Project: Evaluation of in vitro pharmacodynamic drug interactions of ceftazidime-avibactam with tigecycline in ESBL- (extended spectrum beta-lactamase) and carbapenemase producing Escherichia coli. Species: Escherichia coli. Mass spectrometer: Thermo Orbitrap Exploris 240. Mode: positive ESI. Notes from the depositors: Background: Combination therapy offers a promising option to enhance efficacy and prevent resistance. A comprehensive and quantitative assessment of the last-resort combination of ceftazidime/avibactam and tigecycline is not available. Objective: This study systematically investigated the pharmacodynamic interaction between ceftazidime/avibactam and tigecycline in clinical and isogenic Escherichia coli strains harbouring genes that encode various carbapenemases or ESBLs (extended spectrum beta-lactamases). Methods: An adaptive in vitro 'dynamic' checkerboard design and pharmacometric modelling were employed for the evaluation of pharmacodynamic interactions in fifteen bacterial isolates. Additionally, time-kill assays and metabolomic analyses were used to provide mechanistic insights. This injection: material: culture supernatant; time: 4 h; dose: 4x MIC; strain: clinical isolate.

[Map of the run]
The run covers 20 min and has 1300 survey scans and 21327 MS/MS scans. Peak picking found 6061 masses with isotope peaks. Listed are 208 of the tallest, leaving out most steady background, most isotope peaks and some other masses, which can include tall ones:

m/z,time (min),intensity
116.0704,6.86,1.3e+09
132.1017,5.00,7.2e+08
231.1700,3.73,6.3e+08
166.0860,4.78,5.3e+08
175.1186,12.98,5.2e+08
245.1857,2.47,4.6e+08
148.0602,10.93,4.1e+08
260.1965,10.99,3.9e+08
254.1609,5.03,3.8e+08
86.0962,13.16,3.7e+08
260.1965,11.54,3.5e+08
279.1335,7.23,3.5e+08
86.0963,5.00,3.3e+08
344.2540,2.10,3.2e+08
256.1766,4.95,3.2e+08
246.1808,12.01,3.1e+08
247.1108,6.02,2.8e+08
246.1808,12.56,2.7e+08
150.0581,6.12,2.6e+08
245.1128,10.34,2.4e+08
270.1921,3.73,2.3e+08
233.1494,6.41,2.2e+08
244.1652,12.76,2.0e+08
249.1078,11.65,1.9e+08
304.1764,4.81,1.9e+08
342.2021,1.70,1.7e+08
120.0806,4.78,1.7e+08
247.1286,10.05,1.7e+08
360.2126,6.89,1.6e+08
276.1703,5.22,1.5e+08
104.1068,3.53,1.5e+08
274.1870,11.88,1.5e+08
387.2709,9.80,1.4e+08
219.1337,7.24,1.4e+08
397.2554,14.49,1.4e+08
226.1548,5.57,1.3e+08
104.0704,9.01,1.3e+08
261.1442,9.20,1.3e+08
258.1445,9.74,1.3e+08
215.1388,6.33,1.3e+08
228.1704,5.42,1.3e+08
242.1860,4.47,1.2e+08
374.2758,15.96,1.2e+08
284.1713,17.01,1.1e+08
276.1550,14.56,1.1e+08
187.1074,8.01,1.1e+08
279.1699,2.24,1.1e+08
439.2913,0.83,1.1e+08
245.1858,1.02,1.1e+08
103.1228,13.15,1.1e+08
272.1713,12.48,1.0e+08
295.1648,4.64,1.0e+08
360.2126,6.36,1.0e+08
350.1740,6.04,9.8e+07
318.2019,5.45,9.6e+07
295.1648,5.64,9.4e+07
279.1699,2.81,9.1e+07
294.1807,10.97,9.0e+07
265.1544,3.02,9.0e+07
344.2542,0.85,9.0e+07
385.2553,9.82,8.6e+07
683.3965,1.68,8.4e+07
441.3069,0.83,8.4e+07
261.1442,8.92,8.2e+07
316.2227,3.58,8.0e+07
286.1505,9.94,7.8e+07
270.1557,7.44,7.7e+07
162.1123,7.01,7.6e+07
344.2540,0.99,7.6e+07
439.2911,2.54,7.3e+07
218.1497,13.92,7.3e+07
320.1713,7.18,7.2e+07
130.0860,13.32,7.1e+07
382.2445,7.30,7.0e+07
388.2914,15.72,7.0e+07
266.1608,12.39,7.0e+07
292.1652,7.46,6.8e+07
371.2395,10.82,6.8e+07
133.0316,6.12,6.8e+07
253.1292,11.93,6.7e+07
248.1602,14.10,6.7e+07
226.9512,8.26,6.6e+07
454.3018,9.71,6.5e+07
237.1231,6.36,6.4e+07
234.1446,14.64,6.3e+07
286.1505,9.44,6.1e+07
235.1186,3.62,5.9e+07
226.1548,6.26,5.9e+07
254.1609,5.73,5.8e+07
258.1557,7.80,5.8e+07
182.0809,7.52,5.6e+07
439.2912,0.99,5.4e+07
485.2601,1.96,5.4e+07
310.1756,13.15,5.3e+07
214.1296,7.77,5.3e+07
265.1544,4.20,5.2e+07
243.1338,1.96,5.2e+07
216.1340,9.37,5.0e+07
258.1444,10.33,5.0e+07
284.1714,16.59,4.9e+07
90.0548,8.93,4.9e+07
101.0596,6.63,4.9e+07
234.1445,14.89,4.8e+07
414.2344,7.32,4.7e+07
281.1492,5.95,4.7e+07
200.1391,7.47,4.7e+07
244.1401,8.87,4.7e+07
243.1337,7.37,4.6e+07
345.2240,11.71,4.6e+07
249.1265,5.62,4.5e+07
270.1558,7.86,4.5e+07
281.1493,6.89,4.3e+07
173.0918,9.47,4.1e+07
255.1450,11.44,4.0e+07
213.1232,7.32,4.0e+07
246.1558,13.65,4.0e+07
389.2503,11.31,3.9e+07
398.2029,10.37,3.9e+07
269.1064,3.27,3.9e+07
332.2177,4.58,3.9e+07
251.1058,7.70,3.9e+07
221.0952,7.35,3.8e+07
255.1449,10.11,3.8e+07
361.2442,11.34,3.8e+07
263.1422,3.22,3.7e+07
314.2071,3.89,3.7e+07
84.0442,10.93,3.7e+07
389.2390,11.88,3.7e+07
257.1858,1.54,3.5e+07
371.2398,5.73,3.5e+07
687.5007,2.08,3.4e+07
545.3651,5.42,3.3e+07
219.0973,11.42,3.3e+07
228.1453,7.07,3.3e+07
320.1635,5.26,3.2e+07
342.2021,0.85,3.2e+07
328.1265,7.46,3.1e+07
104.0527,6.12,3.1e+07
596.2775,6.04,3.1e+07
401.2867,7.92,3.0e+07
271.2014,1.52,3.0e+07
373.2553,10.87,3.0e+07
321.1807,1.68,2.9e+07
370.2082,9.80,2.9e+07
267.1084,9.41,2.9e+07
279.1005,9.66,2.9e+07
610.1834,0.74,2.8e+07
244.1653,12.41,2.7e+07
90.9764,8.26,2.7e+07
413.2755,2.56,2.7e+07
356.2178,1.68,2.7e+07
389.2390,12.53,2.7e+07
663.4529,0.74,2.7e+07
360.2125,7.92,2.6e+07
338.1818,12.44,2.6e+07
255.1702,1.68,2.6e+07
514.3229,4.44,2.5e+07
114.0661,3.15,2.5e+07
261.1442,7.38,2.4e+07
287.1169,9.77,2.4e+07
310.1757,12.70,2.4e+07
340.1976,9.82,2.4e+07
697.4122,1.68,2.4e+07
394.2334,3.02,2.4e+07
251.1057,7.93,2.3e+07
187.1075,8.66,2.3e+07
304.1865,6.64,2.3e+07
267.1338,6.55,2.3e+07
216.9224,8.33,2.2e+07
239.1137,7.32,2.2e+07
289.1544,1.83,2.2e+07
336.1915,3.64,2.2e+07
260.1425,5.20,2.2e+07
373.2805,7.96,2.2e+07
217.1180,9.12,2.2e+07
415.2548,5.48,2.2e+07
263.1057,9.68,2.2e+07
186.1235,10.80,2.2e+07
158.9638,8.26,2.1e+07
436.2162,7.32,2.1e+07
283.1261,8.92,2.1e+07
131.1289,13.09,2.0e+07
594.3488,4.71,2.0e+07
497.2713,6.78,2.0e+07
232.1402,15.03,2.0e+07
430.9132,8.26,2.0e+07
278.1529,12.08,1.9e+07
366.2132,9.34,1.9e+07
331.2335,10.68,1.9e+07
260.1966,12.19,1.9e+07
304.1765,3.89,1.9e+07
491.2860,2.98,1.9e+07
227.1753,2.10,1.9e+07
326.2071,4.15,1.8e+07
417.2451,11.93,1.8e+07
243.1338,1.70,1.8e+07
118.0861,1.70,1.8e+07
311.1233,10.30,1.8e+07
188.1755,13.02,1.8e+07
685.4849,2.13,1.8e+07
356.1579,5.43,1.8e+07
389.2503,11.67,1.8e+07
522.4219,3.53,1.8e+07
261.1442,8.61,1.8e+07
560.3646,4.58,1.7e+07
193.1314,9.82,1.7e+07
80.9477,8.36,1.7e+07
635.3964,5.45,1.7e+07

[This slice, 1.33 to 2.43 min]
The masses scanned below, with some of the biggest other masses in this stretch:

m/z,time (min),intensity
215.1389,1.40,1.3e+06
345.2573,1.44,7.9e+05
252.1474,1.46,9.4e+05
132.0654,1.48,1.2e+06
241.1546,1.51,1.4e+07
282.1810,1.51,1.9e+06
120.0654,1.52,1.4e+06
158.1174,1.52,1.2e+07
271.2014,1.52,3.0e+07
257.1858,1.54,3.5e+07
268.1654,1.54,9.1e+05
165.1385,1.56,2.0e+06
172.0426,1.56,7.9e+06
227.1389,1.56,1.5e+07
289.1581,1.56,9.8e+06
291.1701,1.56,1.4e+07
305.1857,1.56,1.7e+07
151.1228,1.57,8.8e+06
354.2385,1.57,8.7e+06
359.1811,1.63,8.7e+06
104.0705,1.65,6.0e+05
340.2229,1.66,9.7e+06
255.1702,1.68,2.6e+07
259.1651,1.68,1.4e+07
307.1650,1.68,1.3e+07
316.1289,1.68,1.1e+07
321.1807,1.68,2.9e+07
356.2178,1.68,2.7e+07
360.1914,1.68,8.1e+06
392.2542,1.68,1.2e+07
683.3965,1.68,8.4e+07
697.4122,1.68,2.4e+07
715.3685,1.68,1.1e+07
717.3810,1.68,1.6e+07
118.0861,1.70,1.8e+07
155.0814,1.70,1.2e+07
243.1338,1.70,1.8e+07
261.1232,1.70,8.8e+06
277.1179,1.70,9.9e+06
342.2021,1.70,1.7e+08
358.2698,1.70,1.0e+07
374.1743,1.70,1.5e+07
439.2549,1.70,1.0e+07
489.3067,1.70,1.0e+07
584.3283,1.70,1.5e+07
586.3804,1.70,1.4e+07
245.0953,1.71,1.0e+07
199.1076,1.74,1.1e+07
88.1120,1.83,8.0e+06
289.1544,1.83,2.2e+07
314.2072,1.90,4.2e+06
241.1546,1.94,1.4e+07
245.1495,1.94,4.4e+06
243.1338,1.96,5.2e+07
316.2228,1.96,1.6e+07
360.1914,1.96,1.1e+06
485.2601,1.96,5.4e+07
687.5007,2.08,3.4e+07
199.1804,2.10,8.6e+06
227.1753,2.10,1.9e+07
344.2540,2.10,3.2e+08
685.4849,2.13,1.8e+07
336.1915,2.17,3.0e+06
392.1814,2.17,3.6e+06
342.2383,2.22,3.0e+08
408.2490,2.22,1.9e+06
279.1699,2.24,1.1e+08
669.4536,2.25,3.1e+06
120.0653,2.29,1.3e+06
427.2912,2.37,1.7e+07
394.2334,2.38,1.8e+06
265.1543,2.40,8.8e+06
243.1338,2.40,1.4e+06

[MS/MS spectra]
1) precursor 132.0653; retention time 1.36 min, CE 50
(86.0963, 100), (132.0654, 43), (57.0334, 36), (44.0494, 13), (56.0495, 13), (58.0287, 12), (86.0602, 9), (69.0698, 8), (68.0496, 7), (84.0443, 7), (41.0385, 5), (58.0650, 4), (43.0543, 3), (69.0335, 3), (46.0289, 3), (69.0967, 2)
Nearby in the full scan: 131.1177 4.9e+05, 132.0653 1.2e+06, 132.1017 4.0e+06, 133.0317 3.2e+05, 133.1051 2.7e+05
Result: The ion is C5H10NO3+. The spectrum may be mixed.

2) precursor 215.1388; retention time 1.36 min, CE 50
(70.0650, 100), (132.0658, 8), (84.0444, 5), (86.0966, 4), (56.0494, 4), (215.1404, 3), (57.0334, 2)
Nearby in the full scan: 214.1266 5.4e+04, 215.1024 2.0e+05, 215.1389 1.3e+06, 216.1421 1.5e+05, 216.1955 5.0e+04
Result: Likely H-Pro-Val-OH, CC(C)C(NC(=O)C1CCCN1)C(=O)O or a close isomer (C10H18N2O3, [M+H]+). Estimated probability 0.78.
Peak assignments:
  56.0494 C3H6N+ (loss of C7H13NO3)
  70.0650 C4H8N+ (loss of C6H11NO3)
  84.0444 C4H6NO+ (loss of C6H13NO2)
  86.0966 C5H12N+ (loss of C5H7NO3)
  132.0658 C5H10NO3+ (loss of C5H9N)
  215.1404 C10H19N2O3+ precursor

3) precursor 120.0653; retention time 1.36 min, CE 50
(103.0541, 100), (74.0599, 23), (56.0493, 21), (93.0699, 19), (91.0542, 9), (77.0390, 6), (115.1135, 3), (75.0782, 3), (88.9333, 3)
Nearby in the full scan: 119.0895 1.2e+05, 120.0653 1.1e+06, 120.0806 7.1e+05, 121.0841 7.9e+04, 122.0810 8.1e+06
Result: The ion is C4H10NO3+.

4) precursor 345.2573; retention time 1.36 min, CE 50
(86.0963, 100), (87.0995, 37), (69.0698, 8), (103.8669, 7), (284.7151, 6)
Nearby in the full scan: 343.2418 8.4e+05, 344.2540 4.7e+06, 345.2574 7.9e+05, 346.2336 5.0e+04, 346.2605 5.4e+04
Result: [M+H]+ of C17H33N3O4; a weak lead is Leu-Ile-Val, CCC(C)C(NC(=O)C(N)CC(C)C)C(=O)NC(C(=O)O)C(C)C or something close to it. What was isolated is the M+1 isotope of that ion. Estimated probability 0.51.

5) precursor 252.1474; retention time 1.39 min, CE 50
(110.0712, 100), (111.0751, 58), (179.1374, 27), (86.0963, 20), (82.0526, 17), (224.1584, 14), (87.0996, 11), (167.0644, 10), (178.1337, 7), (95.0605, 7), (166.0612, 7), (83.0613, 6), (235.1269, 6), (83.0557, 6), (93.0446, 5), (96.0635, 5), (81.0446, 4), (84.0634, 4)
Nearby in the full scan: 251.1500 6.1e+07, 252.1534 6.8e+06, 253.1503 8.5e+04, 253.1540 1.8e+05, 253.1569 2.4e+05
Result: Low-mass fragments fit 110.0712 C5H8N3+, 95.0605 C5H7N2+, 93.0446 C5H5N2+, 86.0963 C5H12N+. Commonly read as 110.0712 (histidine immonium), 86.0963 (leucine or isoleucine immonium), though other structures fit. Formula: undetermined. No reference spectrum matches. The spectrum may be mixed.

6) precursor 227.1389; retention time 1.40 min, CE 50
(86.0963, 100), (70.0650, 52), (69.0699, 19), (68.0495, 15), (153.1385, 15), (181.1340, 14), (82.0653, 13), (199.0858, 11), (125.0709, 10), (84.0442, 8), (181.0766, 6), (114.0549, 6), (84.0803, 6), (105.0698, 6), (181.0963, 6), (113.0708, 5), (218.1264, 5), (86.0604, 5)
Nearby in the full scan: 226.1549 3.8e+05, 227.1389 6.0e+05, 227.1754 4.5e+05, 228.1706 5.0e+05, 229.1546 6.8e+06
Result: Ion C11H19N2O3+, likely [M+H]+ of C11H18N2O3; structure open. Estimated probability 0.87. The spectrum may be mixed.
Candidates for C11H18N2O3 [M+H]+, with the chance of each:
  CCC(C)C1NC(=O)C2C(O)CCN2C1=O (8%)
  CCC(C)C1NC(=O)C2CCC(O)N2C1=O (5%)
  cyclo(2-Hydroxy-Pro-Leu), CC(C)CC1NC(=O)C2(O)CCCN2C1=O (4%)
  Staphyloamide A, CCC(C)C1NC(=O)C2(O)CCCN2C1=O (4%)
  CC(C)CC1NC(=O)C2C(O)CCN2C1=O (3%)
  other (76%)
Peak assignments:
  68.0495 C4H6N+ (loss of C7H13NO3)
  69.0699 C5H9+ (loss of C6H10N2O3)
  70.0650 C4H8N+ (loss of C7H11NO3)
  82.0653 C5H8N+ (loss of C6H11NO3)
  84.0442 C4H6NO+ (loss of C7H13NO2)
  84.0803 C5H10N+ (loss of C6H9NO3)
  86.0604 C4H8NO+ (loss of C7H11NO2)
  86.0963 C5H12N+ (loss of C6H7NO3)
  105.0698 C8H9+ (loss of C3H10N2O3)
  113.0708 C5H9N2O+ (loss of C6H10O2)
  114.0549 C5H8NO2+ (loss of C6H11NO)
  125.0709 C6H9N2O+ (loss of C5H10O2)
  153.1385 C9H17N2+ (loss of C2H2O3)
  181.0963 C9H13N2O2+ (loss of C2H6O)
  181.1340 C10H17N2O+ (loss of CH2O2)

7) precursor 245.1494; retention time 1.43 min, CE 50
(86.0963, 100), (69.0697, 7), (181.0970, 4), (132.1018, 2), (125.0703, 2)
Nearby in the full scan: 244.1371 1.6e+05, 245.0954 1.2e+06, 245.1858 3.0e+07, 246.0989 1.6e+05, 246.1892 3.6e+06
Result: Ion C11H21N2O4+, likely [M+H]+ of C11H20N2O4; structure open. Estimated probability 0.89. Class: Carboxylic acids and derivatives. The spectrum may be mixed.
Peak assignments:
  69.0697 C5H9+ (loss of C6H12N2O4)
  86.0963 C5H12N+ (loss of C6H9NO4)
  181.0970 C9H13N2O2+

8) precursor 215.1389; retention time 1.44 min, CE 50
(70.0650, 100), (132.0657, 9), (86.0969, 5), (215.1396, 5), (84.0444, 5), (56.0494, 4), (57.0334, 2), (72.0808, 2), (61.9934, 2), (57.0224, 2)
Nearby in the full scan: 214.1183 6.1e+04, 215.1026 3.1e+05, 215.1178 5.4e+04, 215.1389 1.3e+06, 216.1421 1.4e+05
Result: Likely H-Pro-Val-OH, CC(C)C(NC(=O)C1CCCN1)C(=O)O or a close isomer (C10H18N2O3, [M+H]+). Estimated probability 0.78.
Peak assignments:
  56.0494 C3H6N+ (loss of C7H13NO3)
  70.0650 C4H8N+ (loss of C6H11NO3)
  84.0444 C4H6NO+ (loss of C6H13NO2)
  86.0969 C5H12N+ (loss of C5H7NO3)
  132.0657 C5H10NO3+ (loss of C5H9N)
  215.1396 C10H19N2O3+ precursor

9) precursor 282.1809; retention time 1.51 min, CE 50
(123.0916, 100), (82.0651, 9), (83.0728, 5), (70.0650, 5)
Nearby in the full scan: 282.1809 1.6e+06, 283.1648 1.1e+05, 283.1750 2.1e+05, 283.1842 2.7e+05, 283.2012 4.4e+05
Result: Ion C14H24N3O3+, likely [M+H]+ of C14H23N3O3; structure open. Estimated probability 0.86. Class: Carboxylic acids and derivatives.
Peak assignments:
  70.0650 C4H8N+
  82.0651 C5H8N+
  123.0916 C7H11N2+ (loss of C7H13NO3)

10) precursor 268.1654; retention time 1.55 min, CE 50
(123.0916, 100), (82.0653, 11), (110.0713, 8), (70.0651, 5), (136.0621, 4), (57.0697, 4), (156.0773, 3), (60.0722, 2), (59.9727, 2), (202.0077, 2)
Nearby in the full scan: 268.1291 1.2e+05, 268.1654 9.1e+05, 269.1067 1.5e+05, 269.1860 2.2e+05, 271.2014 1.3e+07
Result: Ion C13H22N3O3+, likely [M+H]+ of C13H21N3O3; structure open. Estimated probability 0.98.
Peak assignments:
  70.0651 C4H8N+ (loss of C9H14N2O3)
  82.0653 C5H8N+ (loss of C8H14N2O3)
  110.0713 C5H8N3+ (loss of C8H14O3)
  123.0916 C7H11N2+ (loss of C6H11NO3)

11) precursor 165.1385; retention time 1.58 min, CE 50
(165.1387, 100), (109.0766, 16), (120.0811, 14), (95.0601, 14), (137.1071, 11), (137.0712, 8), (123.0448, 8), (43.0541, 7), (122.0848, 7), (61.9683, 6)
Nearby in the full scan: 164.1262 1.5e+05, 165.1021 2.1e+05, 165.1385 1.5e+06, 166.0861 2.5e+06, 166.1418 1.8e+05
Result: The ion is C10H17N2+. Estimated probability 0.95.
Peak assignments:
  43.0541 C3H7+ (loss of C7H10N2)
  95.0601 C5H7N2+ (loss of C5H10)
  109.0766 C6H9N2+ (loss of C4H8)
  120.0811 C8H10N+ (loss of C2H7N)
  137.1071 C8H13N2+ (loss of C2H4)
  165.1387 C10H17N2+ precursor

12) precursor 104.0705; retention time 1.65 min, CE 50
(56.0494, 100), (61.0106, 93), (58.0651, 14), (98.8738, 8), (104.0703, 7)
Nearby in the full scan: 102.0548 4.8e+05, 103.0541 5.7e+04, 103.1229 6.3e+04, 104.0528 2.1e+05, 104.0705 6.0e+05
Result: Ion C4H10NO2+, likely [M+H]+ of C4H9NO2; structure open. Estimated probability 0.85.
Candidates for C4H9NO2 [M+H]+, with the chance of each:
  (3-aminooxetan-3-yl)methanol, NC1(CO)COC1 (11%)
  other (89%)
Peak assignments:
  56.0494 C3H6N+ (loss of CH4O2)
  58.0651 C3H8N+ (loss of CH2O2)
  104.0703 C4H10NO2+ precursor

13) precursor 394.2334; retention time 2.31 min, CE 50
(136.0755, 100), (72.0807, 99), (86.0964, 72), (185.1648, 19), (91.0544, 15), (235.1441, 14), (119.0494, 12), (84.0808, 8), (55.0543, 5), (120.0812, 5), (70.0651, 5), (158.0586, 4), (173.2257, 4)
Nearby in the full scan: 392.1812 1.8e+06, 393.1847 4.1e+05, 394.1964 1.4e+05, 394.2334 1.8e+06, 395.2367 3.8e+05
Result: [M+H]+ of C20H31N3O5; a weak lead is Tyr-Val-Leu, CC(C)CC(NC(=O)C(NC(=O)C(N)Cc1ccc(O)cc1)C(C)C)C(=O)O or something close to it. Estimated probability 0.52.
Candidates for C20H31N3O5 [M+H]+, with the chance of each:
  Tyr-Val-Leu, CC(C)CC(NC(=O)C(NC(=O)C(N)Cc1ccc(O)cc1)C(C)C)C(=O)O (25%)
  Tyr-Val-Ile, CCC(C)C(NC(=O)C(NC(=O)C(N)Cc1ccc(O)cc1)C(C)C)C(=O)O (7%)
  other (68%)
Peak assignments:
  55.0543 C4H7+
  70.0651 C4H8N+
  72.0807 C4H10N+
  84.0808 C5H10N+
  86.0964 C5H12N+
  91.0544 C7H7+
  119.0494 C8H7O+
  120.0812 C8H10N+
  136.0755 C8H10NO+
  185.1648 C10H21N2O+
  235.1441 C13H19N2O2+ (loss of C7H13NO3)

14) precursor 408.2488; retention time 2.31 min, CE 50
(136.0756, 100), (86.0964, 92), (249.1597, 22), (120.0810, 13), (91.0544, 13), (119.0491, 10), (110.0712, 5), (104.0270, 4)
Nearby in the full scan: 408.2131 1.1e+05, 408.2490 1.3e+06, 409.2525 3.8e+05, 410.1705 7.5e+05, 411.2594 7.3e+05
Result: Ion C21H34N3O5+, likely [M+H]+ of C21H33N3O5; structure open. Estimated probability 1.00.
Candidates for C21H33N3O5 [M+H]+, with the chance of each:
  Tyr-Leu-Leu, CC(C)CC(NC(=O)C(CC(C)C)NC(=O)C(N)Cc1ccc(O)cc1)C(=O)O (19%)
  Neurotensin 11-13, CCC(C)C(NC(=O)C(N)Cc1ccc(O)cc1)C(=O)NC(CC(C)C)C(=O)O (12%)
  Tyr-Leu-Ile, CCC(C)C(NC(=O)C(CC(C)C)NC(=O)C(N)Cc1ccc(O)cc1)C(=O)O (5%)
  other (64%)
Peak assignments:
  86.0964 C5H12N+
  91.0544 C7H7+
  110.0712 C5H8N3+
  119.0491 C8H7O+
  120.0810 C8H10N+
  136.0756 C8H10NO+
  249.1597 C14H21N2O2+ (loss of C7H13NO3)

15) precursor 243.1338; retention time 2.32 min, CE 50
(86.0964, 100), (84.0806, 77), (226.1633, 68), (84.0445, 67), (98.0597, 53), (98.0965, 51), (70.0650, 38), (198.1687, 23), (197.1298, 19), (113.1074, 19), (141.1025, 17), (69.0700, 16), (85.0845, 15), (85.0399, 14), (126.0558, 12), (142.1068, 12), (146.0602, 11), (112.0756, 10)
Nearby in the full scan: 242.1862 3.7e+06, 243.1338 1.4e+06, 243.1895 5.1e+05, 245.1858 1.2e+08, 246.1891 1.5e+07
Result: Ion C11H19N2O4+, likely [M+H]+ of C11H18N2O4; structure open. Estimated probability 0.75. Class: Carboxylic acids and derivatives.
Peak assignments:
  69.0700 C5H9+ (loss of C6H10N2O4)
  70.0650 C4H8N+ (loss of C7H11NO4)
  84.0445 C4H6NO+ (loss of C7H13NO3)
  84.0806 C5H10N+ (loss of C6H9NO4)
  85.0399 C3H5N2O+ (loss of C8H14O3)
  86.0964 C5H12N+ (loss of C6H7NO4)
  98.0597 C5H8NO+ (loss of C6H11NO3)
  98.0965 C6H12N+ (loss of C5H7NO4)
  112.0756 C6H10NO+ (loss of C5H9NO3)
  113.1074 C6H13N2+ (loss of C5H6O4)
  126.0558 C6H8NO2+ (loss of C5H11NO2)
  141.1025 C7H13N2O+ (loss of C4H6O3)
  146.0602 C9H8NO+

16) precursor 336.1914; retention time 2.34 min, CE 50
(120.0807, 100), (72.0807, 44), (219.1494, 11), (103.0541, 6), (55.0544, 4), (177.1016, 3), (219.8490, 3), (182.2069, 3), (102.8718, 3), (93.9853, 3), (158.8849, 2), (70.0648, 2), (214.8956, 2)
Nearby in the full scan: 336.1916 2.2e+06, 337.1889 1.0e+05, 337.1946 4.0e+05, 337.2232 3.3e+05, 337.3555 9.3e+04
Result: Ion C17H26N3O4+, likely [M+H]+ of C17H25N3O4; structure open. Estimated probability 0.99.
Peak assignments:
  72.0807 C4H10N+
  103.0541 C8H7+
  120.0807 C8H10N+
  219.1494 C13H19N2O+ (loss of C4H7NO3)

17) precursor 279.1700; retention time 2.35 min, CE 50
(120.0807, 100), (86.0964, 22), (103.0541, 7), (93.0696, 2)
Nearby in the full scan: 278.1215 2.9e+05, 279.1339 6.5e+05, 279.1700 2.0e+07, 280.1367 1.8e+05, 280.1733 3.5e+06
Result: [M+H]+ of C15H22N2O3; a weak lead is H-Phe-Leu-OH, CC(C)CC(NC(=O)C(N)Cc1ccccc1)C(=O)O or something close to it. Estimated probability 0.55.
Peak assignments:
  86.0964 C5H12N+ (loss of C10H11NO3)
  103.0541 C8H7+ (loss of C7H16N2O3)
  120.0807 C8H10N+ (loss of C7H13NO3)

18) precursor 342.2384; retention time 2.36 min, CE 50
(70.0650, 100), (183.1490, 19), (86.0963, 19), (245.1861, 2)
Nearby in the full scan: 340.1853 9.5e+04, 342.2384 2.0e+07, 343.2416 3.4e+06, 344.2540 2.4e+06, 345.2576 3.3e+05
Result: [M+H]+ of C17H31N3O4; a weak lead is diprotin A, CCC(C)C(N)C(=O)N1CCCC1C(=O)NC(C(=O)O)C(C)CC or something close to it. Estimated probability 0.60. Class: Carboxylic acids and derivatives.
Peak assignments:
  70.0650 C4H8N+
  86.0963 C5H12N+
  183.1490 C10H19N2O+ (loss of C7H13NO3)

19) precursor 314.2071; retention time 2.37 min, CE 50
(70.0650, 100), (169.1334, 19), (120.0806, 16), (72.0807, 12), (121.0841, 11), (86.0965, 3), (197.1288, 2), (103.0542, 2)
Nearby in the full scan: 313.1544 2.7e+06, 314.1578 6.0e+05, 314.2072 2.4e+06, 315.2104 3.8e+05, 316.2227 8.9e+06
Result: [M+H]+ of C15H27N3O4; a weak lead is Pro-Val-Val, CC(C)C(NC(=O)C(NC(=O)C1CCCN1)C(C)C)C(=O)O or something close to it. Estimated probability 0.67.
Peak assignments:
  70.0650 C4H8N+
  72.0807 C4H10N+
  120.0806 C8H10N+ (loss of C7H18N2O4)
  169.1334 C9H17N2O+ (loss of C6H11NO3)

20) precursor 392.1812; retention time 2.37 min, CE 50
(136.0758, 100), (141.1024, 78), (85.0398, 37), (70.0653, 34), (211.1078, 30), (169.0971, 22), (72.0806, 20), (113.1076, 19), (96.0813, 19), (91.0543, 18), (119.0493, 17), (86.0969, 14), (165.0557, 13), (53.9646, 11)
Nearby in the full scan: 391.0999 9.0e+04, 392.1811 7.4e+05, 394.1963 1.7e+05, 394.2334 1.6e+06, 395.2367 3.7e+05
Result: Ion C19H26N3O6+, likely [M+H]+ of C19H25N3O6; structure open. Estimated probability 0.75.
Peak assignments:
  70.0653 C4H8N+
  72.0806 C4H10N+
  85.0398 C3H5N2O+
  86.0969 C5H12N+
  91.0543 C7H7+
  96.0813 C6H10N+
  113.1076 C6H13N2+
  119.0493 C8H7O+
  136.0758 C8H10NO+
  141.1024 C7H13N2O+
  169.0971 C8H13N2O2+
  211.1078 C10H15N2O3+ (loss of C9H11NO3)

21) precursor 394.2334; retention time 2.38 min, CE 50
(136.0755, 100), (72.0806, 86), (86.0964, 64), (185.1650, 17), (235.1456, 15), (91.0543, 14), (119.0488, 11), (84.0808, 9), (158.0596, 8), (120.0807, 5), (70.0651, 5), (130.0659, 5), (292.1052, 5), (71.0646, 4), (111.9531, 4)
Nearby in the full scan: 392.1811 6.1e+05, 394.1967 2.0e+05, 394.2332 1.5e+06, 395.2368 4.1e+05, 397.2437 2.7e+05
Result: [M+H]+ of C20H31N3O5; a weak lead is Tyr-Val-Leu, CC(C)CC(NC(=O)C(NC(=O)C(N)Cc1ccc(O)cc1)C(C)C)C(=O)O or something close to it. Estimated probability 0.52.
Candidates for C20H31N3O5 [M+H]+, with the chance of each:
  Tyr-Val-Leu, CC(C)CC(NC(=O)C(NC(=O)C(N)Cc1ccc(O)cc1)C(C)C)C(=O)O (25%)
  Tyr-Val-Ile, CCC(C)C(NC(=O)C(NC(=O)C(N)Cc1ccc(O)cc1)C(C)C)C(=O)O (7%)
  other (68%)
Peak assignments:
  70.0651 C4H8N+
  72.0806 C4H10N+
  84.0808 C5H10N+
  86.0964 C5H12N+
  91.0543 C7H7+
  119.0488 C8H7O+
  120.0807 C8H10N+
  130.0659 C9H8N+
  136.0755 C8H10NO+
  158.0596 C10H8NO+
  185.1650 C10H21N2O+

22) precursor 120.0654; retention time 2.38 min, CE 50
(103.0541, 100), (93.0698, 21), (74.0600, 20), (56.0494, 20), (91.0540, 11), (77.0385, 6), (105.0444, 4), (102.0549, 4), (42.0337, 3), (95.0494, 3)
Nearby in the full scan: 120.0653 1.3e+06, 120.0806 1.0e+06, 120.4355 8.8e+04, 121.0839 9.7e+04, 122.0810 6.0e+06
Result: The ion is C4H10NO3+.

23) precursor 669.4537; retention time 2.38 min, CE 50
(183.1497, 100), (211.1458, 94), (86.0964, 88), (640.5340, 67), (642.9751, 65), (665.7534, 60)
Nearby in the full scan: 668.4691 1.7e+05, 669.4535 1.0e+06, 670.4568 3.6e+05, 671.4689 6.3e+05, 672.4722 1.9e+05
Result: Ion formula probably C33H61N6O8+. A better scan would help confirm this.

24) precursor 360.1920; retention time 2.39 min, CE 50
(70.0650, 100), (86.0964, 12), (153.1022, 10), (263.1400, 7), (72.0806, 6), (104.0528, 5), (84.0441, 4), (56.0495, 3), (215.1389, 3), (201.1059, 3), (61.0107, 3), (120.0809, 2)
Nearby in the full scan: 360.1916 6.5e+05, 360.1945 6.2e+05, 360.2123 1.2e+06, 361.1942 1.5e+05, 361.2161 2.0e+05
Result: Likely Pro-Pro-Phe, O=C(O)C(Cc1ccccc1)NC(=O)C1CCCN1C(=O)C1CCCN1 or a close isomer (C19H25N3O4, [M+H]+). Estimated probability 0.72. The spectrum may be mixed.
Peak assignments:
  70.0650 C4H8N+
  72.0806 C4H10N+
  84.0441 C4H6NO+
  86.0964 C5H12N+
  153.1022 C8H13N2O+

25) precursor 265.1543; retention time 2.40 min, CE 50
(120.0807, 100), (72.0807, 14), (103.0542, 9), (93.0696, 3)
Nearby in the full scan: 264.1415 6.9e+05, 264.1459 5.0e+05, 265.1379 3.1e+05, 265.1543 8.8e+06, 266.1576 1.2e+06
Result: Likely Phenylalanylvaline, CC(C)C(NC(=O)C(N)Cc1ccccc1)C(=O)O or a close isomer (C14H20N2O3, [M+H]+). Estimated probability 0.79.
Peak assignments:
  72.0807 C4H10N+ (loss of C10H11NO3)
  103.0542 C8H7+ (loss of C6H14N2O3)
  120.0807 C8H10N+ (loss of C6H11NO3)

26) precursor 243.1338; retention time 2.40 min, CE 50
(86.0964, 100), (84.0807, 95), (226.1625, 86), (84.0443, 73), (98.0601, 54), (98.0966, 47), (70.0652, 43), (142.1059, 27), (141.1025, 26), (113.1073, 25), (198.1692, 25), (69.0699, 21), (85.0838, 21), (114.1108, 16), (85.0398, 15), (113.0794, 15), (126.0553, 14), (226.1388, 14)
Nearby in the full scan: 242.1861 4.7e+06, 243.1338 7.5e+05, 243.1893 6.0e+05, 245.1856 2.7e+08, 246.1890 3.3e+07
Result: Ion C11H19N2O4+, likely [M+H]+ of C11H18N2O4; structure open. Estimated probability 0.75.
Peak assignments:
  69.0699 C5H9+ (loss of C6H10N2O4)
  70.0652 C4H8N+ (loss of C7H11NO4)
  84.0443 C4H6NO+ (loss of C7H13NO3)
  84.0807 C5H10N+ (loss of C6H9NO4)
  85.0398 C3H5N2O+ (loss of C8H14O3)
  86.0964 C5H12N+ (loss of C6H7NO4)
  98.0601 C5H8NO+ (loss of C6H11NO3)
  98.0966 C6H12N+ (loss of C5H7NO4)
  113.1073 C6H13N2+ (loss of C5H6O4)
  126.0553 C6H8NO2+ (loss of C5H11NO2)
  141.1025 C7H13N2O+ (loss of C4H6O3)

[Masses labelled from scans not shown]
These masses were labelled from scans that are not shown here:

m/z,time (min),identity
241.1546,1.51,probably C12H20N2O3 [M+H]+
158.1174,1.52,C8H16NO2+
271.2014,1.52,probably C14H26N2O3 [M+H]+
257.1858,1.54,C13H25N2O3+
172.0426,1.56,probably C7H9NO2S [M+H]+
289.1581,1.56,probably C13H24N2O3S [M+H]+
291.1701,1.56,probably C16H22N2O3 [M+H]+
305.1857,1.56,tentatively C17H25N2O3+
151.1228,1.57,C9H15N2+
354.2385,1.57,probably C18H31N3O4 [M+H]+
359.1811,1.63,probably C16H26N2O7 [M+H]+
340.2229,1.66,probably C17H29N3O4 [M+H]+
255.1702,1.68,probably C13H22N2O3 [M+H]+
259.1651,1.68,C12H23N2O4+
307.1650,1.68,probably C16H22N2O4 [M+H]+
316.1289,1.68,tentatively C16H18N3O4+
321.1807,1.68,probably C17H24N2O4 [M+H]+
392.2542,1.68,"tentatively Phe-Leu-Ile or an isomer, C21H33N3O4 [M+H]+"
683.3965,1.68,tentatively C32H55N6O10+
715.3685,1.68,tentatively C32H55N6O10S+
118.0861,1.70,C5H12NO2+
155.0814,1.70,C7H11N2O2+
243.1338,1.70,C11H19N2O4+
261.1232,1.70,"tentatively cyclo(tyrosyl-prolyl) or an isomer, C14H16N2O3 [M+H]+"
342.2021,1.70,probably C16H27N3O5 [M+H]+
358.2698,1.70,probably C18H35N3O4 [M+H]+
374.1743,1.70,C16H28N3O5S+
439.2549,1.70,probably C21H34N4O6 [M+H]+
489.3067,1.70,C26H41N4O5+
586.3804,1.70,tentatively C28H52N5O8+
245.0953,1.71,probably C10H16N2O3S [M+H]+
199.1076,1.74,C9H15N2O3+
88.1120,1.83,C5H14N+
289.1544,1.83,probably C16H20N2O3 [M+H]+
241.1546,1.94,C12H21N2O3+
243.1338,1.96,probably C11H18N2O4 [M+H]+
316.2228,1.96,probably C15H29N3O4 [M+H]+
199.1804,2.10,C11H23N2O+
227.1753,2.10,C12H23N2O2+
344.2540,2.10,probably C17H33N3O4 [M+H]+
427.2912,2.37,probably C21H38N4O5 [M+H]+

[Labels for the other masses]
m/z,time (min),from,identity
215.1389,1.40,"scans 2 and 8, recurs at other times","likely H-Pro-Val-OH or an isomer, C10H18N2O3 [M+H]+ (perhaps background, or a peak's tail)"
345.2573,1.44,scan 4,perhaps an isotope peak of C17H34N3O4+
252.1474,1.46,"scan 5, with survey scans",probably an isotope peak of 251.1500
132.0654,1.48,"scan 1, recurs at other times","probably C5H10NO3+ (the spectrum may be mixed) (perhaps background, or a peak's tail)"
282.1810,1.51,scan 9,probably C14H23N3O3 [M+H]+
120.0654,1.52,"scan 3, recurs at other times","probably C4H10NO3+ (perhaps background, or a peak's tail)"
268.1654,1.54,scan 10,probably C13H21N3O3 [M+H]+
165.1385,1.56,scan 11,C10H17N2+
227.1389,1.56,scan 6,probably C11H18N2O3 [M+H]+ (the spectrum may be mixed)
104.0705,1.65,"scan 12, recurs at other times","probably C4H9NO2 [M+H]+ (perhaps background, or a peak's tail)"
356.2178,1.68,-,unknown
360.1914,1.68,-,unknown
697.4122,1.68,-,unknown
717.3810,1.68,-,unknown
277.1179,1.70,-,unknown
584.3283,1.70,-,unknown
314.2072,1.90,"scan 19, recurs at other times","tentatively Pro-Val-Val or an isomer, C15H27N3O4 [M+H]+ (perhaps background, or a peak's tail)"
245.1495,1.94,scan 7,probably C11H20N2O4 [M+H]+ (the spectrum may be mixed)
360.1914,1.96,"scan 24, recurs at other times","likely Pro-Pro-Phe or an isomer, C19H25N3O4 [M+H]+ (the spectrum may be mixed) (perhaps background, or a peak's tail)"
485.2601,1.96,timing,probably [2M+H]+ of the molecule that gives 243.1338 (C11H18N2O4)
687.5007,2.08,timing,probably [2M+H]+ of the molecule that gives 344.2540 (C17H33N3O4)
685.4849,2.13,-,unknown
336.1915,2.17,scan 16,probably C17H25N3O4 [M+H]+
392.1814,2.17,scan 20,probably C19H25N3O6 [M+H]+
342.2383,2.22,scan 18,"tentatively diprotin A or an isomer, C17H31N3O4 [M+H]+"
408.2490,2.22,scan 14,probably C21H33N3O5 [M+H]+
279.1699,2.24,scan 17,"tentatively H-Phe-Leu-OH or an isomer, C15H22N2O3 [M+H]+"
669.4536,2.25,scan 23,tentatively C33H61N6O8+
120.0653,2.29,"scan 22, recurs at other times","probably C4H10NO3+ (perhaps background, or a peak's tail)"
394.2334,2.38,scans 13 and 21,"tentatively Tyr-Val-Leu or an isomer, C20H31N3O5 [M+H]+"
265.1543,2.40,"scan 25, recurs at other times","likely Phenylalanylvaline or an isomer, C14H20N2O3 [M+H]+ (perhaps background, or a peak's tail)"
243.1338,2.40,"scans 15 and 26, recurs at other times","probably C11H18N2O4 [M+H]+ (perhaps background, or a peak's tail)"

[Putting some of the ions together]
- At 1.96 min, 2 masses probably come from one molecule, C11H18N2O4: 243.1338 [M+H]+ and 485.2601 [2M+H]+.
- At 2.10 min, 2 masses probably come from one molecule, C17H33N3O4: 344.2540 [M+H]+ and 687.5007 [2M+H]+.